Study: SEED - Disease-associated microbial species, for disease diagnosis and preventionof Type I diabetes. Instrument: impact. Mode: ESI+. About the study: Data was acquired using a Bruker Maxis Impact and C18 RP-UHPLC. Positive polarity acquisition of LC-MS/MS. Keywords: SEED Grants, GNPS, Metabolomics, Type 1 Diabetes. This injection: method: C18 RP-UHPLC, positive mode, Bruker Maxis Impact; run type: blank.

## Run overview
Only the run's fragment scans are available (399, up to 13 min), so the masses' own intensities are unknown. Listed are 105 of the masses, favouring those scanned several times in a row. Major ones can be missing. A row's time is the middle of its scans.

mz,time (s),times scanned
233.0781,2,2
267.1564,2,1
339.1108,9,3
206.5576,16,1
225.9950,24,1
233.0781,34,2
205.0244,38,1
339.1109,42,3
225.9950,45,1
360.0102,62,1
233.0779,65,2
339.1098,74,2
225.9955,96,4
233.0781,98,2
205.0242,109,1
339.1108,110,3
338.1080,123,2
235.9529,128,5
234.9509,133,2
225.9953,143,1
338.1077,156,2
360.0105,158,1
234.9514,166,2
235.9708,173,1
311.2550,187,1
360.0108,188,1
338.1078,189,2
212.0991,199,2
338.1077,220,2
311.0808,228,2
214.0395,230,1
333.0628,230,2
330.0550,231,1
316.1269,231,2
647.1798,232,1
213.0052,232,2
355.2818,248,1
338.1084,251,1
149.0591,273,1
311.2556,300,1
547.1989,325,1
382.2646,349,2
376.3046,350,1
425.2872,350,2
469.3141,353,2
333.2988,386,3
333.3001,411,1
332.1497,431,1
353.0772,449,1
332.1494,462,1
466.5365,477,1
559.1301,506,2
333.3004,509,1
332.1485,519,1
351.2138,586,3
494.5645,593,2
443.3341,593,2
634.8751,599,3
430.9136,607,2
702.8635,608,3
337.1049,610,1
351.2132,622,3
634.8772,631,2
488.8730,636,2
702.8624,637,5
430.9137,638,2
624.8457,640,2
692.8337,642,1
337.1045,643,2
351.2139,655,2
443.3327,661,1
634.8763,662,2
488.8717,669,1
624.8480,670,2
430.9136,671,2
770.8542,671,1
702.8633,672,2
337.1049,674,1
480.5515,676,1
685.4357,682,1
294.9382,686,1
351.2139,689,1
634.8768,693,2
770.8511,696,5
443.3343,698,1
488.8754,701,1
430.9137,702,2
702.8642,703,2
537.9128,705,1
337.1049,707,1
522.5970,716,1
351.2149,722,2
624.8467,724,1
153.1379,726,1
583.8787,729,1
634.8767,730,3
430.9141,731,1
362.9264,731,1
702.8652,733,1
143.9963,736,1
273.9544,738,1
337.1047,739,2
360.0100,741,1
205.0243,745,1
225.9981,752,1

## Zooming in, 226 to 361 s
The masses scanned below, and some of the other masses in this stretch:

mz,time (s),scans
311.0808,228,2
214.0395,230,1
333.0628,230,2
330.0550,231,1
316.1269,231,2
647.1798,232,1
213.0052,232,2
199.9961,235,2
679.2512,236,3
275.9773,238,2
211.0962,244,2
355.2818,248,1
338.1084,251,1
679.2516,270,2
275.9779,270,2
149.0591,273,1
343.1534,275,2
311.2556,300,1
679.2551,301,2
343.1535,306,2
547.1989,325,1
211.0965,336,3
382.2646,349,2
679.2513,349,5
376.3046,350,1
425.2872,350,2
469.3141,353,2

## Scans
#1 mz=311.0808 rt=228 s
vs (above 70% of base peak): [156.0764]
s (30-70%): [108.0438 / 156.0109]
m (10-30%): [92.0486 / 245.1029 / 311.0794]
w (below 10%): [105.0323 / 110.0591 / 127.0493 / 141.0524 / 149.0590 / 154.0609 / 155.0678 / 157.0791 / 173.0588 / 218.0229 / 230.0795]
Putatively Sulfadimethoxine (C12H14N4O4S, [M+H]+): COc1cc(NS(=O)(=O)c2ccc(N)cc2)nc(OC)n1 Could also be Sulfadoxine (COc1ncnc(NS(=O)(=O)c2ccc(N)cc2)c1OC). Class: Benzene and substituted derivatives.
Peak formulas, by exact mass: 92.0486 C6H6N+ | 108.0438 C6H6NO+ | 110.0591 C6H8NO+ | 127.0493 C5H7N2O2+ | 154.0609 C6H8N3O2+ | 156.0109 C6H6NO2S+ | 156.0764 C6H10N3O2+ | 218.0229 C6H8N3O4S+ loss of C6H7N | 245.1029 C12H13N4O2+ loss of H2O2S | 311.0794 C12H15N4O4S+ precursor

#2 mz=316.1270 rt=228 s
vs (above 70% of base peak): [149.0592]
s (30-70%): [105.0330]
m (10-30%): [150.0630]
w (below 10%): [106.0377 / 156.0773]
[M+H]+ of C18H18O5, probably Diethylene glycol dibenzoate, O=C(OCCOCCOC(=O)c1ccccc1)c1ccccc1. The selected precursor is its M+1 isotope peak. (p = 0.83)

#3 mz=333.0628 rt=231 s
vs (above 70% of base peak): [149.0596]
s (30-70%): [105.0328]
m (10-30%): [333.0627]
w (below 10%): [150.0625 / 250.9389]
Appears at about the same time as scan 1, and the two masses fit one molecule, C12H14N4O4S, as [M+H]+ there and [M+Na]+ here. Without that clue: Reads as inorganic or metal-containing ion. This scan alone may not settle the call. (p = 0.74)

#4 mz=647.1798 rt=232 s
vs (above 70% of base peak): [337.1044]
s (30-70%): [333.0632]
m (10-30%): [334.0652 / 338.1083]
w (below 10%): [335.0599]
Formula candidates: C27H35O18+, score 0.32; C34H31O13+, score 0.13. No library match.

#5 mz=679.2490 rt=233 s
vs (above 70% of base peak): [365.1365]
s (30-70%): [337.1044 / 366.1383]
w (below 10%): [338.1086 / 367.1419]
Formula candidates: C29H43O18+, score 0.20. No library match.

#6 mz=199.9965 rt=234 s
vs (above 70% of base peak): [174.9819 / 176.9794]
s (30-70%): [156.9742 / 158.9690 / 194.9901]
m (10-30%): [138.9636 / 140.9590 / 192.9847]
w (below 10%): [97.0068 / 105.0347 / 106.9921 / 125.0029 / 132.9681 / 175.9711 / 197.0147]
Reads as inorganic or metal-containing ion. (p = 0.80)

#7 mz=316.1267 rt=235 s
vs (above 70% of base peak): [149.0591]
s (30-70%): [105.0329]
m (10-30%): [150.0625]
[M+H]+ of C18H18O5; best candidate, uncertain: Diethylene glycol dibenzoate, O=C(OCCOCCOC(=O)c1ccccc1)c1ccccc1. The selected precursor is its M+1 isotope peak. (p = 0.67)

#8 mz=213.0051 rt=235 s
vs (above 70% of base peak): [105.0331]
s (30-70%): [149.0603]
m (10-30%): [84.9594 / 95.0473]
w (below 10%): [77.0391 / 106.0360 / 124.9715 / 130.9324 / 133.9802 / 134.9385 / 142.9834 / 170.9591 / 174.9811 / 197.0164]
Formula candidates: C9H9O2S2+, score 0.17. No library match.

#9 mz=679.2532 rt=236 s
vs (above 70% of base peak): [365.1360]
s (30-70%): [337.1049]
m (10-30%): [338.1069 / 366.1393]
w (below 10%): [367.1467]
Formula candidates: C40H39O10+, score 0.14. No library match.

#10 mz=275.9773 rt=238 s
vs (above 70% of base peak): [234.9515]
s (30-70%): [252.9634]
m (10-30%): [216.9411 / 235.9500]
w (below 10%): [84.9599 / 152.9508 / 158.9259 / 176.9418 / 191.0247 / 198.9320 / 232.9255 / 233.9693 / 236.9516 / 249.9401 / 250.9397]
Reads as inorganic or metal-containing ion. (p = 0.80)

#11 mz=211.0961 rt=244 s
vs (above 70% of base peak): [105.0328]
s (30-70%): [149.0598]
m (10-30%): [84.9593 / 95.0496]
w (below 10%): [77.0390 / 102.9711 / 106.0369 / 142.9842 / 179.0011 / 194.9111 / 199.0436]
Tentatively 2-(2-Hydroxyethoxy)ethyl benzoate, O=C(OCCOCCO)c1ccccc1 or a related isomer (C11H14O4, [M+H]+). (p = 0.52). Likely class: Benzene and substituted derivatives.
Structure candidates for C11H14O4 [M+H]+, most likely first: 2-(2-Hydroxyethoxy)ethyl benzoate, O=C(OCCOCCO)c1ccccc1: 43% | other: 57%
Peak formulas, by exact mass: 77.0390 C6H5+ | 95.0496 C6H7O+ | 105.0328 C7H5O+ | 149.0598 C9H9O2+ loss of C2H6O2

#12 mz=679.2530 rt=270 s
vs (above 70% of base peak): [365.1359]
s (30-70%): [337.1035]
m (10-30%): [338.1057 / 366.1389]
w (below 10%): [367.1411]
Formula candidates: C40H39O10+, score 0.14. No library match.

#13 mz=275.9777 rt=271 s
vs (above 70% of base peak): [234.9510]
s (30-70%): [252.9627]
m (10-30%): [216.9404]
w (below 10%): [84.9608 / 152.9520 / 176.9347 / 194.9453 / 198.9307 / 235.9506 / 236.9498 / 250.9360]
Reads as inorganic or metal-containing ion. (p = 0.80)

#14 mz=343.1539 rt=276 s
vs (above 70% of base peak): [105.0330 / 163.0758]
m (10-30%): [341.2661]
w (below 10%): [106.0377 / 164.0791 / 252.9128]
Likely Di(propylene glycol) dibenzoate, CC(COCC(C)OC(=O)c1ccccc1)OC(=O)c1ccccc1 or a close isomer (C20H22O5, [M+H]+). (p = 0.83). Likely class: Benzene and substituted derivatives.
Structure candidates for C20H22O5 [M+H]+, most likely first: Di(propylene glycol) dibenzoate, CC(COCC(C)OC(=O)c1ccccc1)OC(=O)c1ccccc1: 41% | 2-(2-benzoyloxypropoxy)propyl benzoate, CC(COC(=O)c1ccccc1)OCC(C)OC(=O)c1ccccc1: 11% | 3-(3-benzoyloxypropoxy)propyl benzoate, O=C(OCCCOCCCOC(=O)c1ccccc1)c1ccccc1: 10% | 2-(1-benzoyloxypropan-2-yloxy)propyl benzoate, CC(COC(=O)c1ccccc1)OC(C)COC(=O)c1ccccc1: 9% | other: 29%
Peak formulas, by exact mass: 105.0330 C7H5O+ | 163.0758 C10H11O2+

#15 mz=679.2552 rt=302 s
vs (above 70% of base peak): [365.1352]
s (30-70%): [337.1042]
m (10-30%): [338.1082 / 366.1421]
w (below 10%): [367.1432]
Formula candidates: C40H39O10+, score 0.14. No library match.

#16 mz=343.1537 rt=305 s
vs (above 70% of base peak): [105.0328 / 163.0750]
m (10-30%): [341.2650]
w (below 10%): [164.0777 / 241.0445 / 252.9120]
Likely Di(propylene glycol) dibenzoate, CC(COCC(C)OC(=O)c1ccccc1)OC(=O)c1ccccc1 or a close isomer (C20H22O5, [M+H]+). (p = 0.83). Likely class: Benzene and substituted derivatives.
Structure candidates for C20H22O5 [M+H]+, most likely first: Di(propylene glycol) dibenzoate, CC(COCC(C)OC(=O)c1ccccc1)OC(=O)c1ccccc1: 41% | 2-(2-benzoyloxypropoxy)propyl benzoate, CC(COC(=O)c1ccccc1)OCC(C)OC(=O)c1ccccc1: 11% | 3-(3-benzoyloxypropoxy)propyl benzoate, O=C(OCCCOCCCOC(=O)c1ccccc1)c1ccccc1: 10% | 2-(1-benzoyloxypropan-2-yloxy)propyl benzoate, CC(COC(=O)c1ccccc1)OC(C)COC(=O)c1ccccc1: 9% | other: 29%
Peak formulas, by exact mass: 105.0328 C7H5O+ | 163.0750 C10H11O2+

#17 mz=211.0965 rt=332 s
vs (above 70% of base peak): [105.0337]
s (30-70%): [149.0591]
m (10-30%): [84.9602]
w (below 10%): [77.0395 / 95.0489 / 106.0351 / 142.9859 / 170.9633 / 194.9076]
Tentatively 2-(2-Hydroxyethoxy)ethyl benzoate, O=C(OCCOCCO)c1ccccc1 or a related isomer (C11H14O4, [M+H]+). (p = 0.52). Likely class: Benzene and substituted derivatives.
Structure candidates for C11H14O4 [M+H]+, most likely first: 2-(2-Hydroxyethoxy)ethyl benzoate, O=C(OCCOCCO)c1ccccc1: 46% | other: 54%
Peak formulas, by exact mass: 77.0395 C6H5+ | 95.0489 C6H7O+ | 105.0337 C7H5O+ | 149.0591 C9H9O2+ loss of C2H6O2

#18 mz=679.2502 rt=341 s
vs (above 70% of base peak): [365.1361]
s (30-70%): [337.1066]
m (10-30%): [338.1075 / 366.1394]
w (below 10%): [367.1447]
Formula candidates: C29H43O18+, score 0.08. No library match.

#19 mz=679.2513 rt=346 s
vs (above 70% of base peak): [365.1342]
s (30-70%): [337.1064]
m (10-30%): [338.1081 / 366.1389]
Formula candidates: C40H39O10+, score 0.14. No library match.

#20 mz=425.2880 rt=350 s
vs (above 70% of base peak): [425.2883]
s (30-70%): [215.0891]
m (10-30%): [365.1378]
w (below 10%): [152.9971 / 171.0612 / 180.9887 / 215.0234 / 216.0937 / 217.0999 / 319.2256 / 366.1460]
C22H42NaO6+; most likely C22H42O6 as [M+Na]+. No structure assigned. This scan alone may not settle the call. (p = 0.70).
Peak formulas, by exact mass: 171.0612 C6H12NaO4+ | 425.2883 C22H42NaO6+ precursor

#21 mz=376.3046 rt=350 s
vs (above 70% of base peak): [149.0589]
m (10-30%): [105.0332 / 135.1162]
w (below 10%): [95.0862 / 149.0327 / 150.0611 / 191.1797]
Ion formula probably C20H42NO5+. Another ion of the same compound would help confirm this. (p = 0.65).
Peak formulas, by exact mass: 95.0862 C7H11+ | 105.0332 C7H5O+ | 135.1162 C10H15+ | 149.0589 C9H9O2+ | 191.1797 C14H23+

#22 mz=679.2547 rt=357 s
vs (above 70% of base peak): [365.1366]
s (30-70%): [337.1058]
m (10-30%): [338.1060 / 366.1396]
Formula candidates: C40H39O10+, score 0.16. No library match.

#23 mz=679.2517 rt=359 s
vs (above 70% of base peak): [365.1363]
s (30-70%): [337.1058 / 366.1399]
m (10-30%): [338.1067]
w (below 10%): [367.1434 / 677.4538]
Formula candidates: C40H39O10+, score 0.11. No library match.

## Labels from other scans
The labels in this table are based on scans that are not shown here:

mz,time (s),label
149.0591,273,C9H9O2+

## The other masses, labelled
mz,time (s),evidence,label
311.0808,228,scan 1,"putatively Sulfadimethoxine or an isomer, C12H14N4O4S [M+H]+, often an added standard"
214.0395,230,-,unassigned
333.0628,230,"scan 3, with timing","probably [M+Na]+ of the molecule that gives 311.0808 (putatively Sulfadimethoxine or an isomer), often an added standard"
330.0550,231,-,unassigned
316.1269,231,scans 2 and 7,perhaps an isotope peak of C18H19O5+
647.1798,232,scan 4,unassigned
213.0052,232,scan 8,unassigned
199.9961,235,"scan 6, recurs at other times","probably an inorganic or metal-containing ion (perhaps background, or a peak's tail)"
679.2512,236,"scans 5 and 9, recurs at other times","unassigned (perhaps background, or a peak's tail)"
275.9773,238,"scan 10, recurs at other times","probably an inorganic or metal-containing ion (perhaps background, or a peak's tail)"
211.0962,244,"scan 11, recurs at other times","tentatively 2-(2-Hydroxyethoxy)ethyl benzoate or an isomer, C11H14O4 [M+H]+, usually a lab contaminant (perhaps background, or a peak's tail)"
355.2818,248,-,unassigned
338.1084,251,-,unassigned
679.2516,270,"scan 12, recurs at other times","unassigned (perhaps background, or a peak's tail)"
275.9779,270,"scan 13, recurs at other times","probably an inorganic or metal-containing ion (perhaps background, or a peak's tail)"
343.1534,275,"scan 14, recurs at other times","likely Di(propylene glycol) dibenzoate or an isomer, C20H22O5 [M+H]+, usually a lab contaminant (perhaps background, or a peak's tail)"
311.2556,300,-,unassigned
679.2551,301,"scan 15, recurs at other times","unassigned (perhaps background, or a peak's tail)"
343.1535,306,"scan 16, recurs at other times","likely Di(propylene glycol) dibenzoate or an isomer, C20H22O5 [M+H]+, usually a lab contaminant (perhaps background, or a peak's tail)"
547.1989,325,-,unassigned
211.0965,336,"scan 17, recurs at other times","tentatively 2-(2-Hydroxyethoxy)ethyl benzoate or an isomer, C11H14O4 [M+H]+, usually a lab contaminant (perhaps background, or a peak's tail)"
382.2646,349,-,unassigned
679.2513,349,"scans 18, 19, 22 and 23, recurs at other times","unassigned (perhaps background, or a peak's tail)"
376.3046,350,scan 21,tentatively C20H42NO5+
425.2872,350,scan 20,probably C22H42O6 [M+Na]+
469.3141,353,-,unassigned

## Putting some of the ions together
- At 228 s, 2 masses probably come from one molecule, putatively Sulfadimethoxine or an isomer (C12H14N4O4S), often an added standard: 311.0808 [M+H]+ and 333.0628 [M+Na]+.